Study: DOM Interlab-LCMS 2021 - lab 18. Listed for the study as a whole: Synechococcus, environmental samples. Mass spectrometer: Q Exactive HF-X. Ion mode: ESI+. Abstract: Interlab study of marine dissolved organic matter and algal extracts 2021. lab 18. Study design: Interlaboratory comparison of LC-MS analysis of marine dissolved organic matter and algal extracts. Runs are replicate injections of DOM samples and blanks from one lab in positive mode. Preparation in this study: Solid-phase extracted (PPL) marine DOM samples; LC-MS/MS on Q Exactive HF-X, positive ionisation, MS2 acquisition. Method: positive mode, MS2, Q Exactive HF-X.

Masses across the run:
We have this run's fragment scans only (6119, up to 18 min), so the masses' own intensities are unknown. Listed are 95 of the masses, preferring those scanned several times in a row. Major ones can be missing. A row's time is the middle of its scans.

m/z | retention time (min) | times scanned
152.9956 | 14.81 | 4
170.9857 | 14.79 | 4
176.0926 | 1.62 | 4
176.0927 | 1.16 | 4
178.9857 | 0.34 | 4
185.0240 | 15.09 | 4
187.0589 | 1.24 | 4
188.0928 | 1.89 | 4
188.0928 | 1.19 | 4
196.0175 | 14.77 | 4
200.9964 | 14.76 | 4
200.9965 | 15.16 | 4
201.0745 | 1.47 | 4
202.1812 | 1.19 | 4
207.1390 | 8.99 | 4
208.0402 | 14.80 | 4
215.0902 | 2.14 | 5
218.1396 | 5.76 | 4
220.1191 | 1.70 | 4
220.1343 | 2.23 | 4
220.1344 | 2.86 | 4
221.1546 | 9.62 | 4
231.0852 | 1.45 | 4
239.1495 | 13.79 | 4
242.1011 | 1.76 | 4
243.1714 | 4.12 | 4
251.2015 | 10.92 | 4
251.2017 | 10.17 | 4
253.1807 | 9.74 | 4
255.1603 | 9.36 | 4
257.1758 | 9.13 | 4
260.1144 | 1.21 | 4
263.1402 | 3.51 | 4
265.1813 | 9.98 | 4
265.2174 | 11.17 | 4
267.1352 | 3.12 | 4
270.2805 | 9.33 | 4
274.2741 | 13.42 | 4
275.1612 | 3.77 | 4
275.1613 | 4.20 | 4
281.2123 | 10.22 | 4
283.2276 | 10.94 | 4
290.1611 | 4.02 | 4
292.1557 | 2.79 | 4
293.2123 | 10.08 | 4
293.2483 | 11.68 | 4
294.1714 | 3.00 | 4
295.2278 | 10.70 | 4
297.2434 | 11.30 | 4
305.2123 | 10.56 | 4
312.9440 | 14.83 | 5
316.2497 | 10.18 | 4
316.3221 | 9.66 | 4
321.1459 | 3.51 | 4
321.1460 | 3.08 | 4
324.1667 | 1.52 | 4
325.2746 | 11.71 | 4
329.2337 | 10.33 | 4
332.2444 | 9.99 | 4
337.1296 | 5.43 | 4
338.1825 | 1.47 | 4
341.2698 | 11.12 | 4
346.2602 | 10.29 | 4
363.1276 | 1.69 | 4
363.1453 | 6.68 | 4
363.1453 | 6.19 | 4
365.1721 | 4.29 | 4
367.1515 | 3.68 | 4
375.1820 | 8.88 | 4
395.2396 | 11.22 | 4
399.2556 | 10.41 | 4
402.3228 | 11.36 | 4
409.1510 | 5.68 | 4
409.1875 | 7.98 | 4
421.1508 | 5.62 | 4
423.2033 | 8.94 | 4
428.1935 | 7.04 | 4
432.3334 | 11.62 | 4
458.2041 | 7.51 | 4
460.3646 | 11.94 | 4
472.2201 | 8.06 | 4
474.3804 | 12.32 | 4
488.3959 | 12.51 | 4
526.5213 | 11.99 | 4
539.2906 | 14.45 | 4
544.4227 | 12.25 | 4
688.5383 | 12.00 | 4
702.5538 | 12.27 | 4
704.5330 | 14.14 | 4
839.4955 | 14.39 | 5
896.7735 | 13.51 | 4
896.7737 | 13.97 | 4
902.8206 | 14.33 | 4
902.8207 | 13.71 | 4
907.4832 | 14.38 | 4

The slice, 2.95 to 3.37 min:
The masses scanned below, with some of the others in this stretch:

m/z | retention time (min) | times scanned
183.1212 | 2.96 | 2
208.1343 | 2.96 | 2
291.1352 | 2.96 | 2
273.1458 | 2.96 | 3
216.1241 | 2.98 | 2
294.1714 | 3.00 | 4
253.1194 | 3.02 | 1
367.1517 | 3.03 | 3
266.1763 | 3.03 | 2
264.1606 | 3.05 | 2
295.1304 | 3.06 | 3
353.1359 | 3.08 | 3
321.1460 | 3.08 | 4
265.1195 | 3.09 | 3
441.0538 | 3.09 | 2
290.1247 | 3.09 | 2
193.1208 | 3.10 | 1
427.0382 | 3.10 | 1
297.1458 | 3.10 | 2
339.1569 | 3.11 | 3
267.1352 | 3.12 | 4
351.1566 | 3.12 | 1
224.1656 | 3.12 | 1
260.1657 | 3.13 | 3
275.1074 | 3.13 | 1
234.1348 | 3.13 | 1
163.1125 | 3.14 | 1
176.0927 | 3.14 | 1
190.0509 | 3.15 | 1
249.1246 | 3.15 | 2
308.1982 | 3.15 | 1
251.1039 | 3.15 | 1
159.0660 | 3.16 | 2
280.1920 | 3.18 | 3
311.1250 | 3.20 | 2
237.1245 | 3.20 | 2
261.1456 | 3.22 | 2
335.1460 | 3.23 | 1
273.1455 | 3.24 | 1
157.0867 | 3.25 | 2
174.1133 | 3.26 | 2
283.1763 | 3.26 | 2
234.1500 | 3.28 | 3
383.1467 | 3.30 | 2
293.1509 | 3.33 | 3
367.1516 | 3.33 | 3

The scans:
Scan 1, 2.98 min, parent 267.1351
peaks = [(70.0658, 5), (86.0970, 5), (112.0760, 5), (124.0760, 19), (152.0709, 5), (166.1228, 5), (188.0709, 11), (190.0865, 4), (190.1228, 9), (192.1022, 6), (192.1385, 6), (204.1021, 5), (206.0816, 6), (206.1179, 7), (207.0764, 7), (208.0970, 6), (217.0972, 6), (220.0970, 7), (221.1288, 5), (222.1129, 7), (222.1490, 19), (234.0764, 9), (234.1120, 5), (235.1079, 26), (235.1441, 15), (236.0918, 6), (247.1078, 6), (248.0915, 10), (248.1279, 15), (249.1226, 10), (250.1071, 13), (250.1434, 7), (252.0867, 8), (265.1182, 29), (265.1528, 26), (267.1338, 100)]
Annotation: Ion C13H19N2O4+, likely [M+H]+ of C13H18N2O4; structure open.
Peak assignments: m/z 70.0658 C4H8N+; m/z 86.0970 C5H12N+; m/z 112.0760 C6H10NO+; m/z 124.0760 C7H10NO+; m/z 152.0709 C8H10NO2+; m/z 166.1228 C10H16NO+; m/z 188.0709 C11H10NO2+; m/z 190.0865 C11H12NO2+ (loss of C2H7NO2); m/z 190.1228 C12H16NO+ (loss of CH3NO3); m/z 192.1022 C11H14NO2+ (loss of C2H5NO2); m/z 192.1385 C12H18NO+ (loss of CHNO3); m/z 204.1021 C12H14NO2+ (loss of CH5NO2); m/z 206.0816 C11H12NO3+ (loss of C2H7NO); m/z 206.1179 C12H16NO2+ (loss of CH3NO2); m/z 207.0764 C10H11N2O3+ (loss of C3H8O); m/z 208.0970 C11H14NO3+ (loss of C2H5NO); m/z 217.0972 C12H13N2O2+; m/z 220.0970 C12H14NO3+ (loss of CH5NO); m/z 221.1288 C12H17N2O2+ (loss of CH2O2); m/z 222.1129 C12H16NO3+ (loss of CH3NO); m/z 235.1079 C12H15N2O3+ (loss of CH4O); m/z 236.0918 C12H14NO4+ (loss of CH5N); m/z 249.1226 C13H17N2O3+ (loss of H2O); m/z 250.1071 C13H16NO4+ (loss of NH3); m/z 267.1338 precursor

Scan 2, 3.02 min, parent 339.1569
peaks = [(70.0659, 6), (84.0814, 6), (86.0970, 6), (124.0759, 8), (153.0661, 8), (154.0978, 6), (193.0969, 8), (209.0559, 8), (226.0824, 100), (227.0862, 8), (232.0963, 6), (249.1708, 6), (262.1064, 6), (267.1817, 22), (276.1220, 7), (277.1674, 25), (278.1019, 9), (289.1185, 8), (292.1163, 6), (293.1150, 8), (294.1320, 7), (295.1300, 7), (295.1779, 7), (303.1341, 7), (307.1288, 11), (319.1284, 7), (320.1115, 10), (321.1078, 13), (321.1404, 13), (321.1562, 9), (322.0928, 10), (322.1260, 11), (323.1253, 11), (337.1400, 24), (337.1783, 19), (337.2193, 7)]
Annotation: Small ions: 154.0978 C7H12N3O+, 86.0970 C5H12N+, 84.0814 C5H10N+, 70.0659 C4H8N+.

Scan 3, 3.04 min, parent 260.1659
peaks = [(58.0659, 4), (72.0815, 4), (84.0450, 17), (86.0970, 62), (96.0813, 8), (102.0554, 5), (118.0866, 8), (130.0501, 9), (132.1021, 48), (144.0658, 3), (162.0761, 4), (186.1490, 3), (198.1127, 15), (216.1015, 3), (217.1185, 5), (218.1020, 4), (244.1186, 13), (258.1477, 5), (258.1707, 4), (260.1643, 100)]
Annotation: Ion C16H22NO2+, likely [M+H]+ of C16H21NO2; structure open.
Peak assignments: m/z 58.0659 C3H8N+; m/z 72.0815 C4H10N+; m/z 84.0450 C4H6NO+; m/z 86.0970 C5H12N+; m/z 96.0813 C6H10N+; m/z 102.0554 C4H8NO2+; m/z 118.0866 C5H12NO2+; m/z 132.1021 C6H14NO2+; m/z 216.1015 C13H14NO2+ (loss of C3H8); m/z 260.1643 precursor

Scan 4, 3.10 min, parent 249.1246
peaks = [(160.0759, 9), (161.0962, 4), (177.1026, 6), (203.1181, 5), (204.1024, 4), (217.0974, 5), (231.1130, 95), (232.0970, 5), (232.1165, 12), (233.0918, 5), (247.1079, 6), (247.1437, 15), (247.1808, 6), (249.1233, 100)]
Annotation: Ion formula probably C13H17N2O3+.
Peak assignments: m/z 160.0759 C10H10NO+ (loss of C3H7NO2); m/z 161.0962 C11H13O+ (loss of C2H4N2O2); m/z 177.1026 C10H13N2O+ (loss of C3H4O2); m/z 203.1181 C12H15N2O+ (loss of CH2O2); m/z 204.1024 C12H14NO2+ (loss of CH3NO); m/z 217.0974 C12H13N2O2+ (loss of CH4O); m/z 231.1130 C13H15N2O2+ (loss of H2O); m/z 232.0970 C13H14NO3+ (loss of NH3); m/z 233.0918 C12H13N2O3+ (loss of CH4); m/z 249.1233 precursor

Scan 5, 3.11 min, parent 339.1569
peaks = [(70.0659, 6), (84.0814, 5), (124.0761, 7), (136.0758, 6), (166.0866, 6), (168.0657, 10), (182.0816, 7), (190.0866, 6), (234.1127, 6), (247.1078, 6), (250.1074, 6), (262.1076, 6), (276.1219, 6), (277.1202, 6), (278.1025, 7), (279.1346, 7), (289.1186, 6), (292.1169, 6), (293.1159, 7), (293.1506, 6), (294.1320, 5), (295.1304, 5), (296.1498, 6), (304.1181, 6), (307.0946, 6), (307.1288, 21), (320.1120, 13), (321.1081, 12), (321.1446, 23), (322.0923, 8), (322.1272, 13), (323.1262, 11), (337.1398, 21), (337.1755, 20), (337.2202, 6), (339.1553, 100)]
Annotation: Ion formula probably C16H23N2O6+.
Peak assignments: m/z 70.0659 C4H8N+; m/z 84.0814 C5H10N+; m/z 124.0761 C7H10NO+; m/z 136.0758 C8H10NO+; m/z 166.0866 C9H12NO2+; m/z 168.0657 C8H10NO3+; m/z 182.0816 C9H12NO3+; m/z 190.0866 C11H12NO2+; m/z 234.1127 C13H16NO3+; m/z 247.1078 C13H15N2O3+ (loss of C3H8O3); m/z 250.1074 C13H16NO4+ (loss of C3H7NO2); m/z 262.1076 C14H16NO4+ (loss of C2H7NO2); m/z 277.1202 C14H17N2O4+ (loss of C2H6O2); m/z 278.1025 C14H16NO5+ (loss of C2H7NO); m/z 279.1346 C14H19N2O4+ (loss of C2H4O2); m/z 289.1186 C15H17N2O4+; m/z 293.1506 C15H21N2O4+ (loss of CH2O2); m/z 295.1304 C14H19N2O5+ (loss of C2H4O); m/z 296.1498 C15H22NO5+ (loss of HNCO); m/z 304.1181 C16H18NO5+ (loss of H2O + NH3); m/z 307.1288 C15H19N2O5+ (loss of CH4O); m/z 321.1446 C16H21N2O5+ (loss of H2O); m/z 323.1262 C15H19N2O6+ (loss of CH4); m/z 339.1553 precursor

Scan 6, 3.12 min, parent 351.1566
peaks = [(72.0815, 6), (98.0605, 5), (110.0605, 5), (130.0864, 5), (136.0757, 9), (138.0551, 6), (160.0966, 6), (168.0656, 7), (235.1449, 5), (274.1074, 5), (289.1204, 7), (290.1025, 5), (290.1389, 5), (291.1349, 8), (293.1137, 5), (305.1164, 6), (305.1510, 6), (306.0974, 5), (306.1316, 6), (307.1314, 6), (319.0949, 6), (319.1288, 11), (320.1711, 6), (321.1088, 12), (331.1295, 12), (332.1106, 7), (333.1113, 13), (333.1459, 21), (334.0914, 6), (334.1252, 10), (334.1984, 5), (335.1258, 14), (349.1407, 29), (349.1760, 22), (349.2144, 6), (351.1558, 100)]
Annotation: Ion formula probably C17H23N2O6+.
Peak assignments: m/z 72.0815 C4H10N+; m/z 98.0605 C5H8NO+; m/z 110.0605 C6H8NO+; m/z 130.0864 C6H12NO2+; m/z 136.0757 C8H10NO+; m/z 138.0551 C7H8NO2+; m/z 160.0966 C7H14NO3+; m/z 168.0656 C8H10NO3+; m/z 235.1449 C13H19N2O2+; m/z 274.1074 C15H16NO4+ (loss of C2H7NO2); m/z 289.1204 C15H17N2O4+ (loss of C2H6O2); m/z 290.1025 C15H16NO5+ (loss of C2H7NO); m/z 290.1389 C16H20NO4+ (loss of CH3NO2); m/z 291.1349 C15H19N2O4+ (loss of C2H4O2); m/z 293.1137 C14H17N2O5+ (loss of C3H6O); m/z 305.1510 C16H21N2O4+ (loss of CH2O2); m/z 306.0974 C15H16NO6+ (loss of C2H7N); m/z 307.1314 C15H19N2O5+ (loss of C2H4O); m/z 319.1288 C16H19N2O5+ (loss of CH4O); m/z 321.1088 C15H17N2O6+ (loss of C2H6); m/z 333.1459 C17H21N2O5+ (loss of H2O); m/z 335.1258 C16H19N2O6+ (loss of CH4); m/z 351.1558 precursor

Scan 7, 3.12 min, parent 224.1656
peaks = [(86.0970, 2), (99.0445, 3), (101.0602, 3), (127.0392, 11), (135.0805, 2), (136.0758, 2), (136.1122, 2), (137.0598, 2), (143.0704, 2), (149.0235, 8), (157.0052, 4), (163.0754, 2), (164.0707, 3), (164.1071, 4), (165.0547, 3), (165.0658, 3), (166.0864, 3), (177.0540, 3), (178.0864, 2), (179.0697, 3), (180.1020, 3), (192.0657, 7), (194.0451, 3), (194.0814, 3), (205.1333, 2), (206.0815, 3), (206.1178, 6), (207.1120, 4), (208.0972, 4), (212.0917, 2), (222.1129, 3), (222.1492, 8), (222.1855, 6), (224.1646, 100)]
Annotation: Ion C13H22NO2+, likely [M+H]+ of C13H21NO2; structure open.

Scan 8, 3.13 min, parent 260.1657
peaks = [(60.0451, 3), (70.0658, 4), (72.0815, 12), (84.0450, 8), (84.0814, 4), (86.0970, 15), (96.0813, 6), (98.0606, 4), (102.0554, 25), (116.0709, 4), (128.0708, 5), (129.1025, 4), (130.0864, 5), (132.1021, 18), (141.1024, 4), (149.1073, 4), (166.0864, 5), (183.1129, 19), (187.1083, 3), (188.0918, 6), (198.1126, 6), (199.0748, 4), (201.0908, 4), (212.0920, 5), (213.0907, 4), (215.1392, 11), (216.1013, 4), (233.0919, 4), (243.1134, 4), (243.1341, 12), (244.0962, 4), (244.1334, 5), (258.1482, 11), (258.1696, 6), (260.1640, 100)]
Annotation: Ion formula probably C16H22NO2+.
Peak assignments: m/z 60.0451 C2H6NO+; m/z 70.0658 C4H8N+; m/z 72.0815 C4H10N+; m/z 84.0450 C4H6NO+; m/z 84.0814 C5H10N+; m/z 86.0970 C5H12N+; m/z 96.0813 C6H10N+; m/z 98.0606 C5H8NO+; m/z 102.0554 C4H8NO2+; m/z 116.0709 C5H10NO2+; m/z 128.0708 C6H10NO2+; m/z 130.0864 C6H12NO2+; m/z 132.1021 C6H14NO2+; m/z 166.0864 C9H12NO2+ (loss of C7H10); m/z 201.0908 C13H13O2+ (loss of C3H9N); m/z 216.1013 C13H14NO2+ (loss of C3H8); m/z 244.1334 C15H18NO2+ (loss of CH4); m/z 260.1640 precursor

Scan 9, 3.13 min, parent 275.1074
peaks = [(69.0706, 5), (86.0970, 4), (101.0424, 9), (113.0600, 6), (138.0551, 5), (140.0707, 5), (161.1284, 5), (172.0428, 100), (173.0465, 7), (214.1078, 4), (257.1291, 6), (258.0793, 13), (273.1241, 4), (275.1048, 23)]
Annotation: Ion formula probably C11H19N2O4S+.
Peak assignments: m/z 69.0706 C5H9+; m/z 86.0970 C5H12N+; m/z 101.0424 C5H9S+; m/z 113.0600 C6H9O2+; m/z 138.0551 C7H8NO2+; m/z 140.0707 C7H10NO2+; m/z 161.1284 C7H17N2O2+; m/z 172.0428 C7H10NO2S+; m/z 214.1078 C10H16NO4+ (loss of CH3NS); m/z 258.0793 C11H16NO4S+ (loss of NH3); m/z 275.1048 precursor

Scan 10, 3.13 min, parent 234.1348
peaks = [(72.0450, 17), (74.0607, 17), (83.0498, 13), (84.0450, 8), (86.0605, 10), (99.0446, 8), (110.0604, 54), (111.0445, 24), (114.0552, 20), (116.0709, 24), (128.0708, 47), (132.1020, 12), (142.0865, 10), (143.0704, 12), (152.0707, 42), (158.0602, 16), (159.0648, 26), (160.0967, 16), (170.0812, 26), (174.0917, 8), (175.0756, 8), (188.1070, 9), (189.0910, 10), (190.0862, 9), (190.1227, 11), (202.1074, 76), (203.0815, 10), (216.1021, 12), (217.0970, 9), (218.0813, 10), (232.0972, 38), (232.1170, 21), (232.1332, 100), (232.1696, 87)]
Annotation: Ion formula probably C10H20NO5+.
Peak assignments: m/z 72.0450 C3H6NO+; m/z 74.0607 C3H8NO+; m/z 83.0498 C5H7O+; m/z 84.0450 C4H6NO+; m/z 86.0605 C4H8NO+; m/z 99.0446 C5H7O2+; m/z 110.0604 C6H8NO+; m/z 111.0445 C6H7O2+; m/z 114.0552 C5H8NO2+; m/z 116.0709 C5H10NO2+; m/z 128.0708 C6H10NO2+; m/z 132.1020 C6H14NO2+; m/z 142.0865 C7H12NO2+ (loss of C3H8O3); m/z 143.0704 C7H11O3+ (loss of C3H9NO2); m/z 152.0707 C8H10NO2+; m/z 159.0648 C7H11O4+ (loss of C3H9NO); m/z 160.0967 C7H14NO3+ (loss of C3H6O2); m/z 170.0812 C8H12NO3+; m/z 202.1074 C9H16NO4+ (loss of CH4O)

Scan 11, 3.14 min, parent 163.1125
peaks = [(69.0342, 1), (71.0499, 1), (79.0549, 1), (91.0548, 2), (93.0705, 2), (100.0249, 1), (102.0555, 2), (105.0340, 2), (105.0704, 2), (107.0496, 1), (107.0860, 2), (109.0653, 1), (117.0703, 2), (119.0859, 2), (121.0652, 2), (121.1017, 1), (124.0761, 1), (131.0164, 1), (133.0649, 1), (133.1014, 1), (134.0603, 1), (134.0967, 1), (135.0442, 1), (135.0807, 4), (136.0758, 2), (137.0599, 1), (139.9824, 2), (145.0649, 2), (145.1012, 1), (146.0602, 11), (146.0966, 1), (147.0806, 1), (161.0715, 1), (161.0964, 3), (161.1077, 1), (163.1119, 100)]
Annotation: The ion is C11H15O+.

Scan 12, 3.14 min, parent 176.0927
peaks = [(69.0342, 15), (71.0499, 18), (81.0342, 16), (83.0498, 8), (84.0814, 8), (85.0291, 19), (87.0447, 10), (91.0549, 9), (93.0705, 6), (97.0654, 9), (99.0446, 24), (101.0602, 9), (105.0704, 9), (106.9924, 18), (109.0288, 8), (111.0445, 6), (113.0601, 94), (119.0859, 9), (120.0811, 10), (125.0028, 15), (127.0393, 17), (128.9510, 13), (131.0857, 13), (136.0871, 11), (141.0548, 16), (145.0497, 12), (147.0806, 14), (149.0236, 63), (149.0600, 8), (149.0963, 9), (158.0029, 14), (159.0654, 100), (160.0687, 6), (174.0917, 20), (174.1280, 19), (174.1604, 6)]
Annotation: Losses from the precursor: NH3 to 159.0654, CH5N to 145.0497, H2O + NH3 to 141.0548, C3H9NO2 to 85.0291. Small ions: 131.0857 C10H11+, 113.0601 C6H9O2+, 101.0602 C5H9O2+, 99.0446 C5H7O2+, 97.0654 C6H9O+, 87.0447 C4H7O2+, 85.0291 C4H5O2+, 84.0814 C5H10N+, 83.0498 C5H7O+, 71.0499 C4H7O+, 69.0342 C4H5O+.

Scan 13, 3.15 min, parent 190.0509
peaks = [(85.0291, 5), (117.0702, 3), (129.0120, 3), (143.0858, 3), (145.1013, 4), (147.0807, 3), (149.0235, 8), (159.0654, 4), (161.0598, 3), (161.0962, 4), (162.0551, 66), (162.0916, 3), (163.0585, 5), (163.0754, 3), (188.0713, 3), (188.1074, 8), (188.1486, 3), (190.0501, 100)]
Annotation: Ion C10H8NO3+, likely [M+H]+ of C10H7NO3; structure open.
Peak assignments: m/z 85.0291 C4H5O2+; m/z 149.0235 C8H5O3+ (loss of C2H3N); m/z 162.0551 C9H8NO2+ (loss of CO); m/z 190.0501 precursor
Candidates for C10H7NO3 [M+H]+, with the chance of each: Kynurenic acid, O=C(O)c1cc(=O)c2ccccc2[nH]1 (0.09); 8-hydroxy-2-quinolinecarboxylic acid, O=C(O)c1ccc2cccc(O)c2n1 (0.07); (8-hydroxyquinolin-2-yl) formate, O=COc1ccc2cccc(O)c2n1 (0.05); something else (0.79)

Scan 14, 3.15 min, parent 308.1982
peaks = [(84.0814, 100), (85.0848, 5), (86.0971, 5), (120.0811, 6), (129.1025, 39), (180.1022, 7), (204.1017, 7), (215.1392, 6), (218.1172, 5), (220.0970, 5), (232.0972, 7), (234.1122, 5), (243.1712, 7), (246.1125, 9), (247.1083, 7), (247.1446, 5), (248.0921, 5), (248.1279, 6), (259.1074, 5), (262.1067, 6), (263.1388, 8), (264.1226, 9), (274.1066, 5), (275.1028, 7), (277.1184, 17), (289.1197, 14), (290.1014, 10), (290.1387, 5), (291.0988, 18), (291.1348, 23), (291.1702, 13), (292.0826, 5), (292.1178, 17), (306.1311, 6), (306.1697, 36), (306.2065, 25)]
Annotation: [M+H]+ of C16H25N3O3; a weak lead is COC(=O)C(Cc1ccccc1)NC(=O)C(N)CCCCN or something close to it. Likely class: Carboxylic acids and derivatives.
Peak assignments: m/z 84.0814 C5H10N+; m/z 86.0971 C5H12N+; m/z 120.0811 C8H10N+; m/z 129.1025 C6H13N2O+; m/z 180.1022 C10H14NO2+; m/z 204.1017 C12H14NO2+; m/z 215.1392 C10H19N2O3+ (loss of C6H7N); m/z 218.1172 C13H16NO2+ (loss of C3H10N2O); m/z 220.0970 C12H14NO3+ (loss of C4H12N2); m/z 234.1122 C13H16NO3+ (loss of C3H10N2); m/z 243.1712 C12H23N2O3+ (loss of C4H3N); m/z 247.1446 C14H19N2O2+ (loss of C2H7NO); m/z 248.1279 C14H18NO3+ (loss of C2H8N2); m/z 263.1388 C14H19N2O3+ (loss of C2H7N); m/z 291.1702 C16H23N2O3+ (loss of NH3)
Candidates for C16H25N3O3 [M+H]+, with the chance of each: COC(=O)C(Cc1ccccc1)NC(=O)C(N)CCCCN (0.37); something else (0.63)

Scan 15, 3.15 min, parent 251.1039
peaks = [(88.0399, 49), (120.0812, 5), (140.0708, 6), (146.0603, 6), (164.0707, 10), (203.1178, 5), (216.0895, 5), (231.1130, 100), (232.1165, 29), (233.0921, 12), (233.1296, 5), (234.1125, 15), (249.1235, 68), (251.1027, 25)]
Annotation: Ion formula probably C12H15N2O4+.

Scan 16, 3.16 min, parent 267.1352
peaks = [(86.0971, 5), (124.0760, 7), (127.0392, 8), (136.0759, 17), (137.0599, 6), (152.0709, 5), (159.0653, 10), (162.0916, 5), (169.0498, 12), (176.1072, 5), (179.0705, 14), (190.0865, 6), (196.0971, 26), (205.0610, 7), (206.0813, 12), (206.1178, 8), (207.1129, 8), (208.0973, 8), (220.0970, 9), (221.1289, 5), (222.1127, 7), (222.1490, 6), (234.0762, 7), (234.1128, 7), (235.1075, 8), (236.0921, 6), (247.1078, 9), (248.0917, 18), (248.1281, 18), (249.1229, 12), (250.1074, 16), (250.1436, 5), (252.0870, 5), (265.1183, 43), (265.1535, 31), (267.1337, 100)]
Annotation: Ion C13H19N2O4+, likely [M+H]+ of C13H18N2O4; structure open.
Peak assignments: m/z 86.0971 C5H12N+; m/z 124.0760 C7H10NO+; m/z 127.0392 C6H7O3+; m/z 136.0759 C8H10NO+; m/z 137.0599 C8H9O2+; m/z 152.0709 C8H10NO2+; m/z 159.0653 C7H11O4+; m/z 162.0916 C10H12NO+; m/z 169.0498 C8H9O4+ (loss of C5H10N2); m/z 176.1072 C11H14NO+ (loss of C2H5NO3); m/z 179.0705 C10H11O3+ (loss of C3H8N2O); m/z 190.0865 C11H12NO2+ (loss of C2H7NO2); m/z 196.0971 C10H14NO3+ (loss of C3H5NO); m/z 205.0610 C10H9N2O3+; m/z 206.0813 C11H12NO3+ (loss of C2H7NO); m/z 206.1178 C12H16NO2+ (loss of CH3NO2); m/z 207.1129 C11H15N2O2+ (loss of C2H4O2); m/z 208.0973 C11H14NO3+ (loss of C2H5NO); m/z 220.0970 C12H14NO3+ (loss of CH5NO); m/z 221.1289 C12H17N2O2+ (loss of CH2O2); m/z 222.1127 C12H16NO3+ (loss of CH3NO); m/z 235.1075 C12H15N2O3+ (loss of CH4O); m/z 236.0921 C12H14NO4+ (loss of CH5N); m/z 249.1229 C13H17N2O3+ (loss of H2O); m/z 250.1074 C13H16NO4+ (loss of NH3); m/z 267.1337 precursor

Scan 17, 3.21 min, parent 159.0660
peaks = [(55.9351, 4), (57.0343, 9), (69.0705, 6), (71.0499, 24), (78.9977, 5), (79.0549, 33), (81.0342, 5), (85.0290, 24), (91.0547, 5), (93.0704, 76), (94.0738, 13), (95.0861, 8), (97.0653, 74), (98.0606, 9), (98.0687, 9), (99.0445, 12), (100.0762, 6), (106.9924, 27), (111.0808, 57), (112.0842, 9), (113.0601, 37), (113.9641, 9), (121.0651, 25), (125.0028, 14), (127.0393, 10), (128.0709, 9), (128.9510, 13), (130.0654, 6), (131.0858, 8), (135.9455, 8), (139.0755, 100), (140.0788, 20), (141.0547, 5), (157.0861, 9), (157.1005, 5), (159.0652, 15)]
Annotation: Ion formula probably C7H11O4+.

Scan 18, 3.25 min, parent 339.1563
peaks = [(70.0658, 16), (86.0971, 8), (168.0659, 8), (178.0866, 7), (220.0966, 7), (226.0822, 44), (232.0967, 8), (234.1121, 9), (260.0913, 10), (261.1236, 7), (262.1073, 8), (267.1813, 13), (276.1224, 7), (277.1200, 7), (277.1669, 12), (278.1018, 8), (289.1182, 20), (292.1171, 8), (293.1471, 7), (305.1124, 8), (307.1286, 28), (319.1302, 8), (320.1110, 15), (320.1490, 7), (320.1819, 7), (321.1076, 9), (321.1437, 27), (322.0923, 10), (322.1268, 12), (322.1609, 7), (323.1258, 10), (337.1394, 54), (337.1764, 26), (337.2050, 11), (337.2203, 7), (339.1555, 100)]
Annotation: Losses from the precursor: CH4O to 307.1286. Small ions: 86.0971 C5H12N+, 70.0658 C4H8N+. Possible markers: 70.0658 (proline immonium).

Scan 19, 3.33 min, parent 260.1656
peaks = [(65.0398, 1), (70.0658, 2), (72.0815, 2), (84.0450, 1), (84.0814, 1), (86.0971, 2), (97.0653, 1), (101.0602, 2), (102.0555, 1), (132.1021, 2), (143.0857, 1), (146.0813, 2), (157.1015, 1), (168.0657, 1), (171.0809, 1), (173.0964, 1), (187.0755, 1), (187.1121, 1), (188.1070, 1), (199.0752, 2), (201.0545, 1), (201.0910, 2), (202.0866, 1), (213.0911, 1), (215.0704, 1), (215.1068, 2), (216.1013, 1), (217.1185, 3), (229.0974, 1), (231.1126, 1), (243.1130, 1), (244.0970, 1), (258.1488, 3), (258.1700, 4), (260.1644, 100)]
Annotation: Ion formula probably C16H22NO2+. A better scan would help confirm this.
Peak assignments: m/z 70.0658 C4H8N+; m/z 72.0815 C4H10N+; m/z 84.0450 C4H6NO+; m/z 84.0814 C5H10N+; m/z 86.0971 C5H12N+; m/z 97.0653 C6H9O+; m/z 101.0602 C5H9O2+; m/z 102.0555 C4H8NO2+; m/z 132.1021 C6H14NO2+; m/z 143.0857 C11H11+; m/z 157.1015 C12H13+; m/z 171.0809 C12H11O+ (loss of C4H11NO); m/z 173.0964 C12H13O+ (loss of C4H9NO); m/z 187.0755 C12H11O2+ (loss of C4H11N); m/z 187.1121 C13H15O+ (loss of C3H7NO); m/z 188.1070 C12H14NO+ (loss of C4H8O); m/z 201.0910 C13H13O2+ (loss of C3H9N); m/z 202.0866 C12H12NO2+ (loss of C4H10); m/z 215.1068 C14H15O2+ (loss of C2H7N); m/z 216.1013 C13H14NO2+ (loss of C3H8); m/z 260.1644 precursor

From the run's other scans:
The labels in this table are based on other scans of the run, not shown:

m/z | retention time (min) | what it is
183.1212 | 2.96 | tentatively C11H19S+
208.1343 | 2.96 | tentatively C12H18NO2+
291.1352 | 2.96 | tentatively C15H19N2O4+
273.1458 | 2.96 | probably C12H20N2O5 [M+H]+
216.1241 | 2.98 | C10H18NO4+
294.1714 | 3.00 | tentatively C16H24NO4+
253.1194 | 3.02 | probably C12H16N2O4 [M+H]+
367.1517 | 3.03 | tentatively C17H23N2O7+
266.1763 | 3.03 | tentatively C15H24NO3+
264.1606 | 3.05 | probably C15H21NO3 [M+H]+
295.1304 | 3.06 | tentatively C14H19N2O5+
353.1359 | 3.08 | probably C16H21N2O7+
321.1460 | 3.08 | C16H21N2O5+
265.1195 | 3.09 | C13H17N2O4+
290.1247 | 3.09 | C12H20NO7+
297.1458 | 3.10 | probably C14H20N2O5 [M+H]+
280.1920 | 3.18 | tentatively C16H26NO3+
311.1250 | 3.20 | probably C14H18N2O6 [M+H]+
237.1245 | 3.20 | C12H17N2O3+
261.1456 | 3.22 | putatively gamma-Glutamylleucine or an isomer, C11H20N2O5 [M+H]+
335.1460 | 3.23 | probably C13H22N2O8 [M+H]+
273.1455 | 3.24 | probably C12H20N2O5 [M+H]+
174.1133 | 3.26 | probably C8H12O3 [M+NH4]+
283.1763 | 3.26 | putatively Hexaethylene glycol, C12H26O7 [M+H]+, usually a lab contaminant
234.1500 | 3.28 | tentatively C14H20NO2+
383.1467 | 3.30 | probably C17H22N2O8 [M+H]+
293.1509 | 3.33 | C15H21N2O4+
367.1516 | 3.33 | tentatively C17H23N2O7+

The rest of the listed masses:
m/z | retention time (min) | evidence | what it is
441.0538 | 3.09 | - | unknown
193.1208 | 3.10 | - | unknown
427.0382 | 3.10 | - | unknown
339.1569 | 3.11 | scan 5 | tentatively C16H23N2O6+
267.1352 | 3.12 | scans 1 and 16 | probably C13H18N2O4 [M+H]+
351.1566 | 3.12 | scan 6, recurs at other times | tentatively C17H23N2O6+ (perhaps background, or a peak's tail)
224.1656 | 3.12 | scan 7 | probably C13H21NO2 [M+H]+
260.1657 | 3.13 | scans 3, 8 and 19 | probably C16H21NO2 [M+H]+
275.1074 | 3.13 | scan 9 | tentatively C11H19N2O4S+
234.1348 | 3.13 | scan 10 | tentatively C10H20NO5+
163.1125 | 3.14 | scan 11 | probably C11H15O+
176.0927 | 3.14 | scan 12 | unknown
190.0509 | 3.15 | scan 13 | probably C10H7NO3 [M+H]+
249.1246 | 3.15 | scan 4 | tentatively C13H17N2O3+
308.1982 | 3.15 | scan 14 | tentatively COC(=O)C(Cc1ccccc1)NC(=O)C(N)CCCCN or an isomer, C16H25N3O3 [M+H]+
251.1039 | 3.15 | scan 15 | tentatively C12H15N2O4+
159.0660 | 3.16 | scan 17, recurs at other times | tentatively C7H11O4+ (perhaps background, or a peak's tail)
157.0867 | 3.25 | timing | probably [M+H]+ of the molecule that gives 174.1133 (C8H12O3)

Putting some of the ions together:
- At 3.26 min, 2 masses probably come from one molecule, C8H12O3: 174.1133 [M+NH4]+ and 157.0867 [M+H]+.